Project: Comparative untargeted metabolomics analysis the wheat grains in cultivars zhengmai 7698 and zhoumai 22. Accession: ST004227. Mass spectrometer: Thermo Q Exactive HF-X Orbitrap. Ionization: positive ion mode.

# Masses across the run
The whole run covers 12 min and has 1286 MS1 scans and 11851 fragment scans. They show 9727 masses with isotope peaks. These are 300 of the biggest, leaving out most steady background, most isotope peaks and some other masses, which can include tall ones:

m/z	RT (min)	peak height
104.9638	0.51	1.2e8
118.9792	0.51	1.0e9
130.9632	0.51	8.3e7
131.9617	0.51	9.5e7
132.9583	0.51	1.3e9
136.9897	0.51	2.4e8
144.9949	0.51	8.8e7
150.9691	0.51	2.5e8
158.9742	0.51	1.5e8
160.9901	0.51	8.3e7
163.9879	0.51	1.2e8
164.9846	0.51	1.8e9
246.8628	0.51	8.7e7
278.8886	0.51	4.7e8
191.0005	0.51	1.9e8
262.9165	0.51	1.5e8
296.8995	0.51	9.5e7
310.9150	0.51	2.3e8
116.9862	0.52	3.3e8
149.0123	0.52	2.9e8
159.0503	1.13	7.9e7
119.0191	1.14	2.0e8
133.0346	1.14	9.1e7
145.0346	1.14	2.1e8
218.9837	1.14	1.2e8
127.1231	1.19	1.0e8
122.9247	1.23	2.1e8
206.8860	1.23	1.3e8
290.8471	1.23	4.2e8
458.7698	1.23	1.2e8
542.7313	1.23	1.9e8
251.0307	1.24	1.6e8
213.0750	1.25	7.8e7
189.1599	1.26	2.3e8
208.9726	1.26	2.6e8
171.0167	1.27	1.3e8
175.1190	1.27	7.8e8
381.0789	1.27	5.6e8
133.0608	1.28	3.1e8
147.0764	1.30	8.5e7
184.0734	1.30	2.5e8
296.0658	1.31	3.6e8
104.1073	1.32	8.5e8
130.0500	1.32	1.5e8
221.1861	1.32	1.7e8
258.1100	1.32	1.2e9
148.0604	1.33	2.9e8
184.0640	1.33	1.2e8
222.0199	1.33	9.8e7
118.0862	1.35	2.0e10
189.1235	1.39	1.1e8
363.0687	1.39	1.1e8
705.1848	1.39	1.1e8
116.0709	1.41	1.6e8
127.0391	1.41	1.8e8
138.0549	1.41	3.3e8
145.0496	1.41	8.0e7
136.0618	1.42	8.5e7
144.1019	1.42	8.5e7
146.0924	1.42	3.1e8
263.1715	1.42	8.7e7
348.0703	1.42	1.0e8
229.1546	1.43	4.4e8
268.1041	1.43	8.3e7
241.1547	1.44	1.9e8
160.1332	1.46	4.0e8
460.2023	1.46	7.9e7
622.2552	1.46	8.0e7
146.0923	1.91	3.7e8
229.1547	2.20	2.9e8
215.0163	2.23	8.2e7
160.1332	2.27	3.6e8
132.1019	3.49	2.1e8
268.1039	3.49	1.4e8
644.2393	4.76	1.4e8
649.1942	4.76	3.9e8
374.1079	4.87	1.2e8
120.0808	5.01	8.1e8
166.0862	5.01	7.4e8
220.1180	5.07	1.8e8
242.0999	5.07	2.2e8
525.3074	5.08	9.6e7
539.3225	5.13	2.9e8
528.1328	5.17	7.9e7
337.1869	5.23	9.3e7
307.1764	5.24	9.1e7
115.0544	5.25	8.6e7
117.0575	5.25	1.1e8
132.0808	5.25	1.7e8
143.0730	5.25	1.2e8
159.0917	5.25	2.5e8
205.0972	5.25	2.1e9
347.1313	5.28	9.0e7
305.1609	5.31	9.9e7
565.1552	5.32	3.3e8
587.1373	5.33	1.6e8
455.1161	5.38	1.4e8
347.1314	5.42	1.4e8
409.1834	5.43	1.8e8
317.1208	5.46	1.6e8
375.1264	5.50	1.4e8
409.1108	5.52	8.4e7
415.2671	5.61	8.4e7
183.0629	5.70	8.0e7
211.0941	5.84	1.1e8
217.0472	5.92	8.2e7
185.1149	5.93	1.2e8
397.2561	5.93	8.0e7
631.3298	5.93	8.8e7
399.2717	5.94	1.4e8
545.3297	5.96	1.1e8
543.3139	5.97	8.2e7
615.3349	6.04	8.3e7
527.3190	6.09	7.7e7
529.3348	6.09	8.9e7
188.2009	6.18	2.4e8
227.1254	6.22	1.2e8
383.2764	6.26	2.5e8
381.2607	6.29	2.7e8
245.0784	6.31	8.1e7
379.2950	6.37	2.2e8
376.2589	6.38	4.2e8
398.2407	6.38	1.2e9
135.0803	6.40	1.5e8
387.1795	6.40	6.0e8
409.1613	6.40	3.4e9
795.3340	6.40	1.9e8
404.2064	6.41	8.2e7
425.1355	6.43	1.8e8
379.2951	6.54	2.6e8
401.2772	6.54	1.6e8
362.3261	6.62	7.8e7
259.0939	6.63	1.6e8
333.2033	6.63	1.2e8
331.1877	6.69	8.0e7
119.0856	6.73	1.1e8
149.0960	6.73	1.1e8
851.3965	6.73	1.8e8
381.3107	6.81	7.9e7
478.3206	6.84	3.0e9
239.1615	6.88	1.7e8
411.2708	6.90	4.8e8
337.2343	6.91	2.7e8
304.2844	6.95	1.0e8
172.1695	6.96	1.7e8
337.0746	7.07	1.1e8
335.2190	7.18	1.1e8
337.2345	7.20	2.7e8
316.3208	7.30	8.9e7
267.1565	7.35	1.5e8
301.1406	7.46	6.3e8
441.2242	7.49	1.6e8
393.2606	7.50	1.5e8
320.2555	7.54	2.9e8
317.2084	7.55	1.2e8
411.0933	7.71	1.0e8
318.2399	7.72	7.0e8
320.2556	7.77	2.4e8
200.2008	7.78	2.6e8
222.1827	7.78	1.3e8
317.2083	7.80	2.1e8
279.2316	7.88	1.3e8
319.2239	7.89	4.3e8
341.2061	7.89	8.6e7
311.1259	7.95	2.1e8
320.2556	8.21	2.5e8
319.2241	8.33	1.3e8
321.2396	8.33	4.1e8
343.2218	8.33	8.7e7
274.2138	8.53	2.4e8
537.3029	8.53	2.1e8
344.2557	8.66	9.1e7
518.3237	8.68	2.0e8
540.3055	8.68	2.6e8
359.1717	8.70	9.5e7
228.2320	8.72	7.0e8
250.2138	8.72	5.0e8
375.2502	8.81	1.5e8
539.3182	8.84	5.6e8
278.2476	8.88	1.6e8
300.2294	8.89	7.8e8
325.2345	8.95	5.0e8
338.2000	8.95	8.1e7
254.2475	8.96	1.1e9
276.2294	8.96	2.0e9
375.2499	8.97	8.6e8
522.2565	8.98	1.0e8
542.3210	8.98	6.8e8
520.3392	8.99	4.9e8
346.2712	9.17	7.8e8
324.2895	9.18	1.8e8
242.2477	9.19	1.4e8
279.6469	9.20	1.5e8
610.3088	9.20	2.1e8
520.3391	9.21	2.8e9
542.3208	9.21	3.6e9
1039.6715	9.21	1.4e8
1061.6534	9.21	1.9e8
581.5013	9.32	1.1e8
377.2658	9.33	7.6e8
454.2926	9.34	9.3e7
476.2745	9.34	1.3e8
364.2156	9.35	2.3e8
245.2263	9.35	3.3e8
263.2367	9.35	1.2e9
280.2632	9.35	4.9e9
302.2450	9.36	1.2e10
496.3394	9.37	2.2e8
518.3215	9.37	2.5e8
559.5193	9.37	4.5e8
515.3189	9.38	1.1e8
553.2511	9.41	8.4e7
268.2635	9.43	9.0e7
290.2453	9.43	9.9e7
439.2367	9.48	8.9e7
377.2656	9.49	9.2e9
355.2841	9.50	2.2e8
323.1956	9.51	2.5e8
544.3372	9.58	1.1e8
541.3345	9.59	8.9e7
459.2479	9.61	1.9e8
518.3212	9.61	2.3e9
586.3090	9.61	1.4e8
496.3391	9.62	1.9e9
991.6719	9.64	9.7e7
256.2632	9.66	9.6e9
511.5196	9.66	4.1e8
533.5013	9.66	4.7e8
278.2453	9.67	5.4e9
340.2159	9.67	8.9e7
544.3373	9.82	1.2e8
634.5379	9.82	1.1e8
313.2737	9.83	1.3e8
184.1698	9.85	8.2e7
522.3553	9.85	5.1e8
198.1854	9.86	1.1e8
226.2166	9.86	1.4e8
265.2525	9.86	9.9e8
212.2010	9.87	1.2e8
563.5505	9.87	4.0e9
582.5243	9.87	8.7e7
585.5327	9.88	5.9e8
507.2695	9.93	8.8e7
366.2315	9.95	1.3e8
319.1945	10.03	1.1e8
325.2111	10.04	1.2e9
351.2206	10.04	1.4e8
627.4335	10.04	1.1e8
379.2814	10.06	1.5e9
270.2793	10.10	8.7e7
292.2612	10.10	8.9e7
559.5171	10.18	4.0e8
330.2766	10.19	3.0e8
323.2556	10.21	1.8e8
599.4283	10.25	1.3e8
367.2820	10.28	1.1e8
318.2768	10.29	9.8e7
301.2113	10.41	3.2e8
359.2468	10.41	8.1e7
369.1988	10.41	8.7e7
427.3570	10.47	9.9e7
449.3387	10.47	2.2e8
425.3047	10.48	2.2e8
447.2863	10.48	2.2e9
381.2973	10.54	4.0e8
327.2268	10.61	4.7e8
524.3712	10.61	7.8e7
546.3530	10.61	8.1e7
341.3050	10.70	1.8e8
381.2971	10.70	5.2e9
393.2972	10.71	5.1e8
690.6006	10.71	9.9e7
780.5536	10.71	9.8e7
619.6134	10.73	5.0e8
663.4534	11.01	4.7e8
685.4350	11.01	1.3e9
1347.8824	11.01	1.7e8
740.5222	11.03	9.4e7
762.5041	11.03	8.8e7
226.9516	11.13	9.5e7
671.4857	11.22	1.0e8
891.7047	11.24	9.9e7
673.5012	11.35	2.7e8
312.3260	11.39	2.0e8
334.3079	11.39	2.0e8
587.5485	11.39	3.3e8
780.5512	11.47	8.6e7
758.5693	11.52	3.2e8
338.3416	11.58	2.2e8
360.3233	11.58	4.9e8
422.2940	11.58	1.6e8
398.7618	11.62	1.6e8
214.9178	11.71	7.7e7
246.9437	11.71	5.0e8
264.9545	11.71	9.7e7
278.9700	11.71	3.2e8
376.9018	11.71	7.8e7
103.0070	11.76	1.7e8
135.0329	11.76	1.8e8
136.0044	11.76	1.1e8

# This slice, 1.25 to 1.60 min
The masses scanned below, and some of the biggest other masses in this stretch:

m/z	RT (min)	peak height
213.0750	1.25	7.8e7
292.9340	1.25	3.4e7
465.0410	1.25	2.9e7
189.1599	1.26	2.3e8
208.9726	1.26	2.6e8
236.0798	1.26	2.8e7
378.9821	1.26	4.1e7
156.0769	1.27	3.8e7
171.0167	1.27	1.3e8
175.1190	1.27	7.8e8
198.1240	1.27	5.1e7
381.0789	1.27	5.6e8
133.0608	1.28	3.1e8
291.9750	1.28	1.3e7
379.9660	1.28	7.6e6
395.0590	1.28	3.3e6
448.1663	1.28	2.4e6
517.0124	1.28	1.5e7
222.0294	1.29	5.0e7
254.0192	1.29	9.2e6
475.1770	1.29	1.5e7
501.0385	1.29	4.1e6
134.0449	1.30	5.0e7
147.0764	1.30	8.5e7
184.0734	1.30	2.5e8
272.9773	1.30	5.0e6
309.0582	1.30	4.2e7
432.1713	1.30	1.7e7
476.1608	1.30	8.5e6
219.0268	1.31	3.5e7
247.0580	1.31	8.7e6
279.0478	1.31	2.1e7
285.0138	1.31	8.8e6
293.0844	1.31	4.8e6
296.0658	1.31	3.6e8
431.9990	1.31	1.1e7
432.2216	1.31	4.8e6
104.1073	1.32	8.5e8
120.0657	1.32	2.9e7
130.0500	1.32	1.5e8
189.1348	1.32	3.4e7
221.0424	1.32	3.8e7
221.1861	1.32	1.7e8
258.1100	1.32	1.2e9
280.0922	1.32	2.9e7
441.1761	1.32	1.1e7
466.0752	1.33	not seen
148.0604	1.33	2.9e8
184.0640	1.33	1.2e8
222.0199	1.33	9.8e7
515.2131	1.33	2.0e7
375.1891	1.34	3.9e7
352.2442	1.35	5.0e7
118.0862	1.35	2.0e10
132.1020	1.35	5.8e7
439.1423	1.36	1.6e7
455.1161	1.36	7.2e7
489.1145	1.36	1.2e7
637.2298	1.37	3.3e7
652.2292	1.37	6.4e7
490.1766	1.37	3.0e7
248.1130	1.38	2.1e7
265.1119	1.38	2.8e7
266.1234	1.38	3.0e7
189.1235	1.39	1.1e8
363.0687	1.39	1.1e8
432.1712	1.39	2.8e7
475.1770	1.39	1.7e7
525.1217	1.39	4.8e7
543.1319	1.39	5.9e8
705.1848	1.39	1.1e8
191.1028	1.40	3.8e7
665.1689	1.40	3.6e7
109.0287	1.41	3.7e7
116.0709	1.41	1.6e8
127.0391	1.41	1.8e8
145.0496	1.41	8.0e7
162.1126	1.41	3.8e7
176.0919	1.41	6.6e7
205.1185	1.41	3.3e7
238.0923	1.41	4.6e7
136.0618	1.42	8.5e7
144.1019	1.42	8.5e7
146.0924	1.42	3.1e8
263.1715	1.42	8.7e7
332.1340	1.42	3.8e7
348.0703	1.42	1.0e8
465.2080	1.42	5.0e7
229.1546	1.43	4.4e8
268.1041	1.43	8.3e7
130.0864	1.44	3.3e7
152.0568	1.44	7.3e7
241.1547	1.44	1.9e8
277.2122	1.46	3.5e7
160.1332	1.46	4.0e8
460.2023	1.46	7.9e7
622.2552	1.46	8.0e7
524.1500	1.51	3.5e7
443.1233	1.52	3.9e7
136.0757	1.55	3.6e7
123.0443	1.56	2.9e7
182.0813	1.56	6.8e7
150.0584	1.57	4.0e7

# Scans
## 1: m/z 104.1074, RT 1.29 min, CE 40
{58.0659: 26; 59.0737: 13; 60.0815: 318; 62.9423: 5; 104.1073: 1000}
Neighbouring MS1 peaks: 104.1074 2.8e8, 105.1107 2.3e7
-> Ion formula C5H14NO+; adduct and structure open. Class: Organonitrogen compounds. May be an in-source fragment.
Peaks: 104.1073 precursor; 60.0815 C3H10N+ (C2H4O lost); 58.0659 C3H8N+ (C2H6O lost)

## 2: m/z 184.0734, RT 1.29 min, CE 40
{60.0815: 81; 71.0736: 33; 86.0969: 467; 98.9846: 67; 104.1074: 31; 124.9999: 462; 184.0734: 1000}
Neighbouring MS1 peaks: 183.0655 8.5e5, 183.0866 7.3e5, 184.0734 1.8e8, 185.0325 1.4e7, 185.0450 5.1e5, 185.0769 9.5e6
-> Phosphocholine, C5H15NO4P, [M]+, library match (level 2). SMILES C[N+](C)(C)CCOP(=O)(O)O.
Peaks: 184.0734 precursor; 124.9999 C2H6O4P+ (C3H9N lost); 104.1074 C5H14NO+ choline; 98.9846 H4O4P+ (C5H11N lost); 86.0969 C5H12N+ (H3PO4 lost); 60.0815 C3H10N+ protonated trimethylamine

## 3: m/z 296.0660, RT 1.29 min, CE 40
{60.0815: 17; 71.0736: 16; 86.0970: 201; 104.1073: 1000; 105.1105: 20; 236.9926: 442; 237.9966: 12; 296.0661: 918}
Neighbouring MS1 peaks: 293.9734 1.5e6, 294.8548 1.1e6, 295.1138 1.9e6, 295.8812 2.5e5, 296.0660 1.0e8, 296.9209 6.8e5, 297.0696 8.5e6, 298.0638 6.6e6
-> Glycero-3-phosphocholine, C[N+](C)(C)CCOP(=O)([O-])OCC(O)CO; C8H20NO6P, [M+K]+. No standard was run. Class: Glycerophospholipids.
Peaks: 296.0661 precursor; 236.9926 C5H11KO6P+ (*CCOP(=O)([O-])OCC(O)CO); 104.1073 C5H14NO+ choline; 86.0970 C5H12N+
Ranked candidates for C8H20NO6P [M+K]+: Glycero-3-phosphocholine, C[N+](C)(C)CCOP(=O)([O-])OCC(O)CO: 0.95; not listed: 0.05

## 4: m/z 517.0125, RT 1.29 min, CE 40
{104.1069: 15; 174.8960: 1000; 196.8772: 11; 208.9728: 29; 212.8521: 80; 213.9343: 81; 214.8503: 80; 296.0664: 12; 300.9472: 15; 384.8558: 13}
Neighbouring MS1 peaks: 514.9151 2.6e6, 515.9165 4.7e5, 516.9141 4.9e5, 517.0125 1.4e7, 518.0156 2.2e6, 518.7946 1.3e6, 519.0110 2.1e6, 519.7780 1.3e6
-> Likely inorganic or metal-containing ion.

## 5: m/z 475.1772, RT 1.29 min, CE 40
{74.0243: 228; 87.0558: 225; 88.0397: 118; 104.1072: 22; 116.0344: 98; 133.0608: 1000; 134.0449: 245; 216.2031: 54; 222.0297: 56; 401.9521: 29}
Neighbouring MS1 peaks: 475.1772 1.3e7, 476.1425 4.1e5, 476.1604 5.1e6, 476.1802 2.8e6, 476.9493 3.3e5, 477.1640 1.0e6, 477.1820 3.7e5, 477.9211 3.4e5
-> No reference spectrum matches. No confident formula. By mass alone: 116.0344 C4H6NO3+, 88.0397 C3H6NO2+, 87.0558 C3H7N2O+, 74.0243 C2H4NO2+.

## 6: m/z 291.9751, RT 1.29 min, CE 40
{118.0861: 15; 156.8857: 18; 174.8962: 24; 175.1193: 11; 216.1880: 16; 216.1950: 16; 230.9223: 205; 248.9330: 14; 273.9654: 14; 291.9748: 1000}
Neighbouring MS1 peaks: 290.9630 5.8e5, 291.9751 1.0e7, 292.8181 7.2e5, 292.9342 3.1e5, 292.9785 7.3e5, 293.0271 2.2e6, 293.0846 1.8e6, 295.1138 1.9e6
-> Likely inorganic or metal-containing ion.

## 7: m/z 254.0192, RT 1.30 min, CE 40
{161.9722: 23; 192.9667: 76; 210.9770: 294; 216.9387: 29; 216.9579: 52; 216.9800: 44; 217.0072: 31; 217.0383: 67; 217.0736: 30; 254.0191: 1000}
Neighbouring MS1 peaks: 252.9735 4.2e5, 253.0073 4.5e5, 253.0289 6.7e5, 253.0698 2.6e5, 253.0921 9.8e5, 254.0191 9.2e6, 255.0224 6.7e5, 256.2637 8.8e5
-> Likely inorganic or metal-containing ion.

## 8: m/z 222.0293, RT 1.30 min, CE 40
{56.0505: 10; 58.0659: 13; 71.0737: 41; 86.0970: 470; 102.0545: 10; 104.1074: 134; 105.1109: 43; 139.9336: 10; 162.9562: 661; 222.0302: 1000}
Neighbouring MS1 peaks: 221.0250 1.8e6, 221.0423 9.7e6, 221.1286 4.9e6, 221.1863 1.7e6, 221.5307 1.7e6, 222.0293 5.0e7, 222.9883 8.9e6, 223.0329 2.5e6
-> Phosphocholine, C[N+](C)(C)CCOP(=O)([O-])O; C5H14NO4P, [M+K]+. No standard was run.
Peaks: 222.0302 precursor; 162.9562 C2H5KO4P+ (C3H9N lost); 104.1074 C5H14NO+ choline; 86.0970 C5H12N+ (H2KO4P lost)
Ranked candidates for C5H14NO4P [M+K]+: Phosphocholine, C[N+](C)(C)CCOP(=O)([O-])O: 0.91; not listed: 0.09

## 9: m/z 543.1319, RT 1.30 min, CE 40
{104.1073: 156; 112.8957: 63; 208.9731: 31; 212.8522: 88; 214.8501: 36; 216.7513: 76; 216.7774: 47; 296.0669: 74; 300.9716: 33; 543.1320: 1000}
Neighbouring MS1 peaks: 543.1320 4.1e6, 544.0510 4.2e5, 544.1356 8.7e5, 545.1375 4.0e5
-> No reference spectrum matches. No confident formula. By mass alone: 104.1073 C5H14NO+.

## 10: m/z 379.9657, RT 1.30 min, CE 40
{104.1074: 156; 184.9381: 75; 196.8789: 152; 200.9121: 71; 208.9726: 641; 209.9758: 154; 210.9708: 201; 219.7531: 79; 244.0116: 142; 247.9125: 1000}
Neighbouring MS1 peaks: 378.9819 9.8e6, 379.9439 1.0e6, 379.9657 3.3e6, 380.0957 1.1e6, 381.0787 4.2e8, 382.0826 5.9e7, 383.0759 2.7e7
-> Likely inorganic or metal-containing ion.

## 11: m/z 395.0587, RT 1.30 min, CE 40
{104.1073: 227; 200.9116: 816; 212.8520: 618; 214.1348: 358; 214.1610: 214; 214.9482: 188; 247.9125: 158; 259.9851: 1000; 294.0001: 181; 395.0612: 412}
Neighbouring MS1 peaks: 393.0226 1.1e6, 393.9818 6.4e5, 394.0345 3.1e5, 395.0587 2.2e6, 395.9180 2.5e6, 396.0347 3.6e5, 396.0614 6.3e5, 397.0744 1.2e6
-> Likely inorganic or metal-containing ion.

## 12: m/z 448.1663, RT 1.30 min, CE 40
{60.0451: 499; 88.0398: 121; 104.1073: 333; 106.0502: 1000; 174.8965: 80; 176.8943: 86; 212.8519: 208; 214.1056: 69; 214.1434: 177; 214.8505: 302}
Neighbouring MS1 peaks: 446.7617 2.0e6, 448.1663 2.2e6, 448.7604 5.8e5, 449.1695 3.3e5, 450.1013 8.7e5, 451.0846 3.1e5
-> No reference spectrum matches. No confident formula. By mass alone: 106.0502 C3H8NO3+, 104.1073 C5H14NO+, 88.0398 C3H6NO2+, 60.0451 C2H6NO+.

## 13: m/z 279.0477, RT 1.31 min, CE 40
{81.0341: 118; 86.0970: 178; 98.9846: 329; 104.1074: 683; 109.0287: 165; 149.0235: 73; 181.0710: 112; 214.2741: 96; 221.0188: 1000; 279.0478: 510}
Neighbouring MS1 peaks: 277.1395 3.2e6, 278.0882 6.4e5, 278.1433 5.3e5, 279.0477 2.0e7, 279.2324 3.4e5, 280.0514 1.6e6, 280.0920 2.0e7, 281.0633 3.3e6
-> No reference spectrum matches. No confident formula. Mass differences fit H3PO4 to 181.0710, C6H12O6 to 98.9846. By mass alone: 109.0287 C6H5O2+, 81.0341 C5H5O+.

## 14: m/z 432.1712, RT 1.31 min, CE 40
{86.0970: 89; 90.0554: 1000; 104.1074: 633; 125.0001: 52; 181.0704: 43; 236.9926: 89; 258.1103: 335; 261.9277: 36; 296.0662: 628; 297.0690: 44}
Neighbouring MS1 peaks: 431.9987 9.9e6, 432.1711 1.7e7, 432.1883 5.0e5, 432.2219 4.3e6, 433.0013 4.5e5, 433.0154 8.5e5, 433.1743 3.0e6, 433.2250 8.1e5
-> Best ion formula, uncertain: C15H30NO13+. Another ion of the same compound would help confirm this.
Peaks: 258.1103 C12H18O6+•; 181.0704 C6H13O6+; 104.1074 C5H14NO+; 90.0554 C3H8NO2+; 86.0970 C5H12N+

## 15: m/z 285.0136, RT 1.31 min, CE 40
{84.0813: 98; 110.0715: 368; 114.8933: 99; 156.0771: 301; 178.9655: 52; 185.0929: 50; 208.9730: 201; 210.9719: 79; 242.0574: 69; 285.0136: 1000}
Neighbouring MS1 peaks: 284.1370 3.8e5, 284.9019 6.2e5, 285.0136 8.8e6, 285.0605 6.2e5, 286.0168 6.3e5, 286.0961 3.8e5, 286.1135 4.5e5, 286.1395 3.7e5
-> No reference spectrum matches. No confident formula. By mass alone: 84.0813 C5H10N+.

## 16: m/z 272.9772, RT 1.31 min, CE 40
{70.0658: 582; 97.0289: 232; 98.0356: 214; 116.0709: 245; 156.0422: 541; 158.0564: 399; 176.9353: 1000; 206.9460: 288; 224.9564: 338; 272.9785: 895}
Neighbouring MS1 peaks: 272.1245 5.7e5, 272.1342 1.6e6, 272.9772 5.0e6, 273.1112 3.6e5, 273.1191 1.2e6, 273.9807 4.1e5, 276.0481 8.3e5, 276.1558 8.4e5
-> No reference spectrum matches. No confident formula. By mass alone: 70.0658 C4H8N+.

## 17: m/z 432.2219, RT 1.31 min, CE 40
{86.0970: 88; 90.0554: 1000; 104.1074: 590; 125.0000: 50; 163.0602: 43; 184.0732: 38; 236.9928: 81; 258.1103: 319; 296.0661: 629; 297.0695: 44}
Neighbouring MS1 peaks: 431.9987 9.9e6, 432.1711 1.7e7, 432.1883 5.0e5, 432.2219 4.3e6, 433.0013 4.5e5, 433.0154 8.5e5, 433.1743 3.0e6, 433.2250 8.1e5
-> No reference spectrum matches. No confident formula. By mass alone: 104.1074 C5H14NO+, 90.0554 C3H8NO2+, 86.0970 C5H12N+. The spectrum may be mixed.

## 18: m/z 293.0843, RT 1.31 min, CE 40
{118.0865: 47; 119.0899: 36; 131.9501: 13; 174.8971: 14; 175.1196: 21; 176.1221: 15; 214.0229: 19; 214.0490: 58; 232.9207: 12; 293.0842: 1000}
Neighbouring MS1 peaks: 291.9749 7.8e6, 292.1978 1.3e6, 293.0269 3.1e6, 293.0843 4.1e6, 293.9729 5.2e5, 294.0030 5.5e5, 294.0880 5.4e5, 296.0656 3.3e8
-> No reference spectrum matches. No confident formula. By mass alone: 118.0865 C5H12NO2+.

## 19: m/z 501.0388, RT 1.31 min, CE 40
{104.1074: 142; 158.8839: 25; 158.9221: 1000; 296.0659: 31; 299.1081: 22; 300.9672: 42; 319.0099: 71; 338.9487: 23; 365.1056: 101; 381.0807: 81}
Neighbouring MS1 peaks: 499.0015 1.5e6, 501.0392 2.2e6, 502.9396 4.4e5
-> Likely inorganic or metal-containing ion. A better scan would help confirm this.

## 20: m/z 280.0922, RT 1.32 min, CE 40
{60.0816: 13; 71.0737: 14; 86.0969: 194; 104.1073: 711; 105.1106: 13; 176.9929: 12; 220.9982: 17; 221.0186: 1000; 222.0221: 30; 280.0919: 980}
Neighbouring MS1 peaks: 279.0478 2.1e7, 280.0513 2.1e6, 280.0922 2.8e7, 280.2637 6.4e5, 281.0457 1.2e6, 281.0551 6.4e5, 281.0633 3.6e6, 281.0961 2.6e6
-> Comes out with scan 3, and the two masses fit one molecule, C8H20NO6P, as [M+K]+ there and [M+Na]+ here. [M+Na]+, C8H20NO6P, C[N+](C)(C)CCOP(=O)([O-])OCC(O)CO, Glycero-3-phosphocholine [level 2]. (Glycerophospholipids).
Peaks: 280.0919 precursor; 221.0186 C5H11NaO6P+ (*CCOP(=O)([O-])OCC(O)CO); 176.9929 C3H7NaO5P+ (C5H13NO lost); 104.1073 C5H14NO+ choline; 86.0969 C5H12N+ (C3H8NaO6P lost); 60.0816 C3H10N+ protonated trimethylamine

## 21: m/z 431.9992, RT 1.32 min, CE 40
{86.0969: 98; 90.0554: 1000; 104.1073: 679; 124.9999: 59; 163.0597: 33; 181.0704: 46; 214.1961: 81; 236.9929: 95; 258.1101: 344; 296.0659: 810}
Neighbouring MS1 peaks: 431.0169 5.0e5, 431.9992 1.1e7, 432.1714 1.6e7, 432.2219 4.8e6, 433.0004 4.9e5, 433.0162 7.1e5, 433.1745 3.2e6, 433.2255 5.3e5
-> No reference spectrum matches. No confident formula. By mass alone: 104.1073 C5H14NO+, 90.0554 C3H8NO2+, 86.0969 C5H12N+. The spectrum may be mixed.

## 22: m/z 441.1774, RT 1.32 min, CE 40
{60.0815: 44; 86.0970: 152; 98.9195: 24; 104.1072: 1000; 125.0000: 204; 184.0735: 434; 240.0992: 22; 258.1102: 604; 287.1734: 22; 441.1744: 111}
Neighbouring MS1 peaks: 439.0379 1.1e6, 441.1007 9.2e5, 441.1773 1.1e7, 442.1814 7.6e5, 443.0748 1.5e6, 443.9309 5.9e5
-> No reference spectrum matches. No confident formula. By mass alone: 104.1072 C5H14NO+, 86.0970 C5H12N+.

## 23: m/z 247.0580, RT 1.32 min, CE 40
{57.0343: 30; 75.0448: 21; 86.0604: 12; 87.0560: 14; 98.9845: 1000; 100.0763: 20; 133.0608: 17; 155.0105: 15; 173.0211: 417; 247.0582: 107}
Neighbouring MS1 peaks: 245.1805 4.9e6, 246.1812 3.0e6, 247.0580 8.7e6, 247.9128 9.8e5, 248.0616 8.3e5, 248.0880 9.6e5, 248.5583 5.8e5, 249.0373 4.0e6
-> Likely glycero-3-phospho-(1'-glycerol), O=P(O)(OCC(O)CO)OCC(O)CO (C6H15O8P, [M+H]+).
Peaks: 247.0582 precursor; 173.0211 C3H10O6P+ (C3H6O2 lost); 98.9845 H4O4P+ (C6H12O4 lost)
Ranked candidates for C6H15O8P [M+H]+: glycero-3-phospho-(1'-glycerol), O=P(O)(OCC(O)CO)OCC(O)CO: 0.72; O=P(O)(OCC(O)CO)OC(CO)CO: 0.04; not listed: 0.24

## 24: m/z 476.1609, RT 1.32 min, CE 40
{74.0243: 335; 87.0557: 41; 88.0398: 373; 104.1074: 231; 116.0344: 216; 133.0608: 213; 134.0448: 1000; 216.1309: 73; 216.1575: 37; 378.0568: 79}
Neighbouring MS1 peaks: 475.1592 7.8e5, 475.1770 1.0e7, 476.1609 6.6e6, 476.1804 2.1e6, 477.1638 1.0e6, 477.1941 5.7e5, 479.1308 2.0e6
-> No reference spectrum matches. No confident formula. By mass alone: 116.0344 C4H6NO3+, 104.1074 C5H14NO+, 88.0398 C3H6NO2+, 74.0243 C2H4NO2+.

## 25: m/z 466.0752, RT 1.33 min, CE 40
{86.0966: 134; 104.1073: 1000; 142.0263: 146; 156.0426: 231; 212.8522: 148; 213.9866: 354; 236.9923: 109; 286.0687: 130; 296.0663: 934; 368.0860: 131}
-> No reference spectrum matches. No confident formula. By mass alone: 104.1073 C5H14NO+, 86.0966 C5H12N+.

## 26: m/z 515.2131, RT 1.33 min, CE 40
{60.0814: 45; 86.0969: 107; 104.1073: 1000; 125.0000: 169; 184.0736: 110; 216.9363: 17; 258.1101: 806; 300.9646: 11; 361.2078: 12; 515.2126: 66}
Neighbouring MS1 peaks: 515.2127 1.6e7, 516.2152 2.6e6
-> Elutes with scan 3, and together they fit one molecule, C8H20NO6P, as [M+K]+ there and [2M+H]+ here. That would make the ion C16H41N2O12P2+.
Peaks: 515.2126 precursor; 258.1101 C8H21NO6P+; 184.0736 C5H15NO4P+; 125.0000 C2H6O4P+; 104.1073 C5H14NO+; 86.0969 C5H12N+; 60.0814 C3H10N+

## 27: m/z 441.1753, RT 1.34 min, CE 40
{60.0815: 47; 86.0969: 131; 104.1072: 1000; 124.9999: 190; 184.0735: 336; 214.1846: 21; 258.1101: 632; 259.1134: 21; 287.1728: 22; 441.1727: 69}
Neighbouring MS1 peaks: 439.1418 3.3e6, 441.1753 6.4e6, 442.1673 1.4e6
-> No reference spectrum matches. No confident formula. By mass alone: 104.1072 C5H14NO+, 86.0969 C5H12N+.

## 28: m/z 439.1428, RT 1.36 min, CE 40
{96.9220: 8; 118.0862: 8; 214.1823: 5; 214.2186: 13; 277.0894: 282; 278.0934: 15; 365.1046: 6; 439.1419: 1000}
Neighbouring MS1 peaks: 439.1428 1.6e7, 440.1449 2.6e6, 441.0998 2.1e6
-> Likely formula C15H28O13 ([M+Na]+, ion C15H28NaO13+).
Peaks: 439.1419 precursor; 277.0894 C9H18NaO8+ (C6H10O5 lost)

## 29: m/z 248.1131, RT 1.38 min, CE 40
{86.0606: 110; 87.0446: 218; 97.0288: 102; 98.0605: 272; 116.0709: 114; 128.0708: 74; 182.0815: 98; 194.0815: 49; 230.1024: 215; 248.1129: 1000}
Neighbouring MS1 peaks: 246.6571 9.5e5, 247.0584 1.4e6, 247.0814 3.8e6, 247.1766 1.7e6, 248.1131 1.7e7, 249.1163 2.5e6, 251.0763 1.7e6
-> Ion formula C10H18NO6+; adduct and structure open.
Peaks: 248.1129 precursor; 230.1024 C10H16NO5+ (H2O lost); 194.0815 C10H12NO3+ (3 H2O lost); 182.0815 C9H12NO3+; 128.0708 C6H10NO2+ (C4H8O4 lost); 116.0709 C5H10NO2+ (C5H8O4 lost); 98.0605 C5H8NO+ (C5H10O5 lost); 97.0288 C5H5O2+ (C5H13NO4 lost); 87.0446 C4H7O2+ (C6H11NO4 lost); 86.0606 C4H8NO+ (C6H10O5 lost)

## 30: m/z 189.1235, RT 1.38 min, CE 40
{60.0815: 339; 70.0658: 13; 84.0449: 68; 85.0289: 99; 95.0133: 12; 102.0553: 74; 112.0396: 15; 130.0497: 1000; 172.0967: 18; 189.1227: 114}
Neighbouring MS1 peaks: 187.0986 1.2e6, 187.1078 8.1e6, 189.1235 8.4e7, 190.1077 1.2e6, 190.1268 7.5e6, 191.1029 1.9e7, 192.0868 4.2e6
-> Ion formula C8H17N2O3+; adduct and structure open.
Peaks: 189.1227 precursor; 130.0497 C5H8NO3+ (C3H9N lost); 102.0553 C4H8NO2+ (C4H9NO lost); 85.0289 C4H5O2+ (C4H12N2O lost); 84.0449 C4H6NO+ (C4H11NO2 lost); 60.0815 C3H10N+ (C5H7NO3 lost)

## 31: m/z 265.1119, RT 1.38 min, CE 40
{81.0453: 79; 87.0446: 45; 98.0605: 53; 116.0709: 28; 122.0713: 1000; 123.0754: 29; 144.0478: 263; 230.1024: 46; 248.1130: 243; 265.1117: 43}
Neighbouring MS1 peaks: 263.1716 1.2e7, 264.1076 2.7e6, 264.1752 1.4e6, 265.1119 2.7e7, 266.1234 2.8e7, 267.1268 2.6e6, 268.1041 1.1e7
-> Ion formula C12H17N4OS+; adduct and structure open. Class: Diazines.
Peaks: 265.1117 precursor; 144.0478 C6H10NOS+ (C6H7N3 lost); 122.0713 C6H8N3+ (C6H9NOS lost); 98.0605 C5H8NO+ (C7H9N3S lost); 81.0453 C4H5N2+ (C8H12N2OS lost)

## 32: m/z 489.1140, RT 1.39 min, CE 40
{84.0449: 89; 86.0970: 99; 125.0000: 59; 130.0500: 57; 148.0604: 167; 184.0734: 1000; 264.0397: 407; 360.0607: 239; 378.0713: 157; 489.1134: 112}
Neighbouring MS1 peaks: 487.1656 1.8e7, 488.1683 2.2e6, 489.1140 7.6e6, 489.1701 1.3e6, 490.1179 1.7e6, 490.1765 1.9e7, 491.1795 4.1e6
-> [M+H]+ of Citicoline (C14H26N4O11P2); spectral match. C[N+](C)(C)CCOP(=O)(O)OP(=O)([O-])OCC1OC(n2ccc(=N)nc2O)C(O)C1O.
Peaks: 489.1134 precursor; 184.0734 C5H15NO4P+ phosphocholine head group; 125.0000 C2H6O4P+; 86.0970 C5H12N+

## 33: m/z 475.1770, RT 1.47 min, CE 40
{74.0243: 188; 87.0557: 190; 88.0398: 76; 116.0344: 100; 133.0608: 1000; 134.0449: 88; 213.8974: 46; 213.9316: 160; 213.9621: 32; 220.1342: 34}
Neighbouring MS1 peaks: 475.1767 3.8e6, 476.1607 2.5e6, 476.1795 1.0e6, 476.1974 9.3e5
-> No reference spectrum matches. Candidate ion formulas, none certain: C16H31N2O14+ 0.35. By mass alone: 116.0344 C4H6NO3+, 88.0398 C3H6NO2+, 87.0557 C3H7N2O+, 74.0243 C2H4NO2+.

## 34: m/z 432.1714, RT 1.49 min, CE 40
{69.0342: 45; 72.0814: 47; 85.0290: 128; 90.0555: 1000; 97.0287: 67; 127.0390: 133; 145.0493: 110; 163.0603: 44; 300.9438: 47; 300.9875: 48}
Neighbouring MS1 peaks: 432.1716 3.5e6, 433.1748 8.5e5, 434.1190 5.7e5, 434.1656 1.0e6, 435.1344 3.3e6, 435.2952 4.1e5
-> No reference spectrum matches. Candidate ion formulas, none certain: C15H30NO13+ 0.79. If C15H30NO13+: peaks explained: 163.0603 C6H11O5+, 145.0493 C6H9O4+, 127.0390 C6H7O3+, 97.0287 C5H5O2+, 85.0290 C4H5O2+, 69.0342 C4H5O+.

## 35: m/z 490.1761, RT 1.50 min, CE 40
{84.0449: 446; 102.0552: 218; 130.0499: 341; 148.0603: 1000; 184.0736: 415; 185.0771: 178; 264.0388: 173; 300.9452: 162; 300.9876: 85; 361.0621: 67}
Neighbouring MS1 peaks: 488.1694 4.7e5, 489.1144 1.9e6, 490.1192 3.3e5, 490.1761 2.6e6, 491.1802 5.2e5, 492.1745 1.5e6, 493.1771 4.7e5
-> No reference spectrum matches. No confident formula. By mass alone: 130.0499 C5H8NO3+, 102.0552 C4H8NO2+, 84.0449 C4H6NO+.

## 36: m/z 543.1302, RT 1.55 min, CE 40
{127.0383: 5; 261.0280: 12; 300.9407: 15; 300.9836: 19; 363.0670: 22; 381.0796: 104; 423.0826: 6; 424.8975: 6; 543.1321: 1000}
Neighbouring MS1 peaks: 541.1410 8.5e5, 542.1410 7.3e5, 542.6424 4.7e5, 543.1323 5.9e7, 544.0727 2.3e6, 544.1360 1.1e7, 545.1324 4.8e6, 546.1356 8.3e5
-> Likely formula C21H28O15 ([M+Na]+, ion C21H28NaO15+). A better scan would help confirm this.
Peaks: 543.1321 precursor; 381.0796 C15H18NaO10+ (C6H10O5 lost)

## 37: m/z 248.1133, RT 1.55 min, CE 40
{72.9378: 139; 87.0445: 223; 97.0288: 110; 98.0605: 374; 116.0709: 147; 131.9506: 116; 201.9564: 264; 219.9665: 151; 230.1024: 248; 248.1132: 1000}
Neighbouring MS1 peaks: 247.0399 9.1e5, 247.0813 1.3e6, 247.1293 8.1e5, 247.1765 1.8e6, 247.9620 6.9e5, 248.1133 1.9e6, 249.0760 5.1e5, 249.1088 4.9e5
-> Likely formula C10H19NO7 ([M+H-H2O]+, ion C10H18NO6+). A better scan would help confirm this.
Peaks: 248.1132 precursor; 230.1024 C10H16NO5+ (H2O lost); 116.0709 C5H10NO2+ (C5H8O4 lost); 98.0605 C5H8NO+ (C5H10O5 lost); 97.0288 C5H5O2+ (C5H13NO4 lost); 87.0445 C4H7O2+ (C6H11NO4 lost)
Ranked candidates for C10H19NO7 [M+H-H2O]+: 1-[(3-carboxypropyl)amino]-1-deoxy-fructofuranose, O=C(O)CCCNCC1(O)OC(CO)C(O)C1O: 0.16; O=C(O)CCCNCC(=O)C(O)C(O)C(O)CO: 0.04; not listed: 0.80

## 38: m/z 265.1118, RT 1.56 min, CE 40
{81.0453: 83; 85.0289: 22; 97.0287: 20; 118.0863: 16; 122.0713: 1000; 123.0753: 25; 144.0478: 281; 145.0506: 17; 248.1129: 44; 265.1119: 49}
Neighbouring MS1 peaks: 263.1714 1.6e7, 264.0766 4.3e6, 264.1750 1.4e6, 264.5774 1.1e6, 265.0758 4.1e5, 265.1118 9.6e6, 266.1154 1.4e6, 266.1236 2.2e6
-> Ion formula C12H17N4OS+; adduct and structure open. Class: Diazines.
Peaks: 265.1119 precursor; 144.0478 C6H10NOS+ (C6H7N3 lost); 122.0713 C6H8N3+ (C6H9NOS lost); 81.0453 C4H5N2+ (C8H12N2OS lost)

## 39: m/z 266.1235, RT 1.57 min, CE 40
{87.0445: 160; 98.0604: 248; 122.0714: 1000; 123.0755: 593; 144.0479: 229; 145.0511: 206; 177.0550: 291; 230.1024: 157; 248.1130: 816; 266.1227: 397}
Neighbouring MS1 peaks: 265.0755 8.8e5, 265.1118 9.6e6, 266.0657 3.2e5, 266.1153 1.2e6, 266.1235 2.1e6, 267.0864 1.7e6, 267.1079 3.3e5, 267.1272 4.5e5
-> Elutes with scan 37, and together they fit one molecule, C10H19NO7, as [M+H-H2O]+ there and [M+H]+ here. The ion is then C10H20NO7+.

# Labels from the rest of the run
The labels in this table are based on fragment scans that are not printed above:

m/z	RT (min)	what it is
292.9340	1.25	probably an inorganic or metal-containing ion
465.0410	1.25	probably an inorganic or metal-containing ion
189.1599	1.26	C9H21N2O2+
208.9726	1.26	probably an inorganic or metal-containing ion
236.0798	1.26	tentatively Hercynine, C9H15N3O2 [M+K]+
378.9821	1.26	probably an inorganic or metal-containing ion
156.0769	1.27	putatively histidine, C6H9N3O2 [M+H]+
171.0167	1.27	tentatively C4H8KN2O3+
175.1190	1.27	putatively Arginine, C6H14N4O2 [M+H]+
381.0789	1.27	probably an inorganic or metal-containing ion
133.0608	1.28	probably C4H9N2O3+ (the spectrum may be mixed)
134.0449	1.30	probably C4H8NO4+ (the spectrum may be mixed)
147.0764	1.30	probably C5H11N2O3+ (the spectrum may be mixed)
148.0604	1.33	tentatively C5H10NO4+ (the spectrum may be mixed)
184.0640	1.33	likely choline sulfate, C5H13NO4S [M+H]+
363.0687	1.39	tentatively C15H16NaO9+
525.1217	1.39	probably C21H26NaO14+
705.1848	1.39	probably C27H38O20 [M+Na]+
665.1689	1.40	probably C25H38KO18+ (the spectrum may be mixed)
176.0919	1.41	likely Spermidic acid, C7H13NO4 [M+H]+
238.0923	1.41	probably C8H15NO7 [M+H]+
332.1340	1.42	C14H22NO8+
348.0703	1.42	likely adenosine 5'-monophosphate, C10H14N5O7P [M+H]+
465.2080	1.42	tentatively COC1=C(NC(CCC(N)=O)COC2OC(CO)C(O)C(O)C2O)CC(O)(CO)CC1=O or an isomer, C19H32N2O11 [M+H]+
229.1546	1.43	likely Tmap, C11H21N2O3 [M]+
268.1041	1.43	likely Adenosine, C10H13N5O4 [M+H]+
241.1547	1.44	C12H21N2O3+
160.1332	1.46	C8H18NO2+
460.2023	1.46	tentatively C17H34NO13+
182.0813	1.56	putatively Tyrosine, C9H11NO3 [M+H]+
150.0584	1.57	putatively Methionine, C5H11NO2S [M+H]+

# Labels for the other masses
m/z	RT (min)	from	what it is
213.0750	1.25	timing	probably [M+K]+ of the molecule that gives 175.1190 (putatively Arginine)
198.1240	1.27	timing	probably [M+H]+ of the molecule that gives 236.0798 (tentatively Hercynine)
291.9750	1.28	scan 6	probably an inorganic or metal-containing ion
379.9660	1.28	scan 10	probably an inorganic or metal-containing ion
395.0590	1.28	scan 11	probably an inorganic or metal-containing ion
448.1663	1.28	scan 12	not assigned
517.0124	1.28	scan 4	probably an inorganic or metal-containing ion
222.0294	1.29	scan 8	Phosphocholine, C5H14NO4P [M+K]+
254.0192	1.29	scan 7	probably an inorganic or metal-containing ion
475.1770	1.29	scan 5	not assigned
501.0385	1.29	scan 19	probably an inorganic or metal-containing ion
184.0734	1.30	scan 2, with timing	putatively Phosphocholine, C5H15NO4P [M]+, though it may just be [M+H]+ of the molecule that gives 222.0294 (Phosphocholine)
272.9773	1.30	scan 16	not assigned
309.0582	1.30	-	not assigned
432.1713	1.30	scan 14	tentatively C15H30NO13+
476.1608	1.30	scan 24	not assigned
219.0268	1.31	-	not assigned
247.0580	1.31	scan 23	likely glycero-3-phospho-(1'-glycerol), C6H15O8P [M+H]+
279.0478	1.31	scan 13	not assigned
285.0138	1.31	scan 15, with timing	probably [M+K]+ of the molecule that gives 247.0580 (likely glycero-3-phospho-(1'-glycerol))
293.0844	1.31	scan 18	not assigned
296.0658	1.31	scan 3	Glycero-3-phosphocholine, C8H20NO6P [M+K]+
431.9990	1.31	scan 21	not assigned
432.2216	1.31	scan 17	not assigned
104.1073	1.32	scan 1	C5H14NO+
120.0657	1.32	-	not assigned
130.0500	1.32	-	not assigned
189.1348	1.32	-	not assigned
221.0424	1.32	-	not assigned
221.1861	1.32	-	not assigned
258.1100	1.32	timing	probably [M+H]+ of the molecule that gives 296.0658 (Glycero-3-phosphocholine)
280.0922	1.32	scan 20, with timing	probably [M+Na]+ of the molecule that gives 296.0658 (Glycero-3-phosphocholine)
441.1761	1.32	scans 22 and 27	not assigned
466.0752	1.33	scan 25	not assigned
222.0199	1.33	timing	probably [M+K]+ of the molecule that gives 184.0640 (likely choline sulfate)
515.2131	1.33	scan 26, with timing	probably [2M+H]+ of the molecule that gives 296.0658 (Glycero-3-phosphocholine)
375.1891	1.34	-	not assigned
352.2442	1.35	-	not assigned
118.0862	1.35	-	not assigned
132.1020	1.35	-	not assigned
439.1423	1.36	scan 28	probably C15H28O13 [M+Na]+
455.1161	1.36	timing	probably [M+K]+ of the molecule that gives 439.1423 (C15H28O13)
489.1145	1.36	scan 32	putatively Citicoline, C14H26N4O11P2 [M+H]+
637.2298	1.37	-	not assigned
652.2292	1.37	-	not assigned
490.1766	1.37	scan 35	not assigned
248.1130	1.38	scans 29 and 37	probably C10H19NO7 [M+H-H2O]+
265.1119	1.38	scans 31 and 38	C12H17N4OS+
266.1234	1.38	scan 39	probably C10H20NO7+
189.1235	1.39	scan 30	C8H17N2O3+
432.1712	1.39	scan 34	not assigned
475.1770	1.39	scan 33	not assigned
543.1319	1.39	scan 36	probably C21H28O15 [M+Na]+
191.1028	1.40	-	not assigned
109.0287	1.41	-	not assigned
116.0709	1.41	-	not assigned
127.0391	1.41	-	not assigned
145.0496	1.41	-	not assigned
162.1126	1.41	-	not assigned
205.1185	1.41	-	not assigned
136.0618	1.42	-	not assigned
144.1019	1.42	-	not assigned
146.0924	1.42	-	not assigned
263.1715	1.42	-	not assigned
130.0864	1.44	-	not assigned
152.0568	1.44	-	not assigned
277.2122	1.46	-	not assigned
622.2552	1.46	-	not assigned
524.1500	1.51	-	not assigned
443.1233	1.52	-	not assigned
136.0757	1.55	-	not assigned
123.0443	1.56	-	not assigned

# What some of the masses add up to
- At 1.26 min, 2 masses probably come from one molecule, tentatively Hercynine (C9H15N3O2): 236.0798 [M+K]+ and 198.1240 [M+H]+.
- At 1.27 min, 2 masses probably come from one molecule, putatively Arginine (C6H14N4O2): 175.1190 [M+H]+ and 213.0750 [M+K]+.
- At 1.31 min, 4 masses probably come from one molecule, Glycero-3-phosphocholine (C8H20NO6P): 296.0658 [M+K]+, 258.1100 [M+H]+, 280.0922 [M+Na]+ and 515.2131 [2M+H]+.
- At 1.31 min, 2 masses probably come from one molecule, likely glycero-3-phospho-(1'-glycerol) (C6H15O8P): 247.0580 [M+H]+ and 285.0138 [M+K]+.
- At 1.33 min, 2 masses probably come from one molecule, likely choline sulfate (C5H13NO4S): 184.0640 [M+H]+ and 222.0199 [M+K]+.
- At 1.36 min, 2 masses probably come from one molecule, C15H28O13: 439.1423 [M+Na]+ and 455.1161 [M+K]+.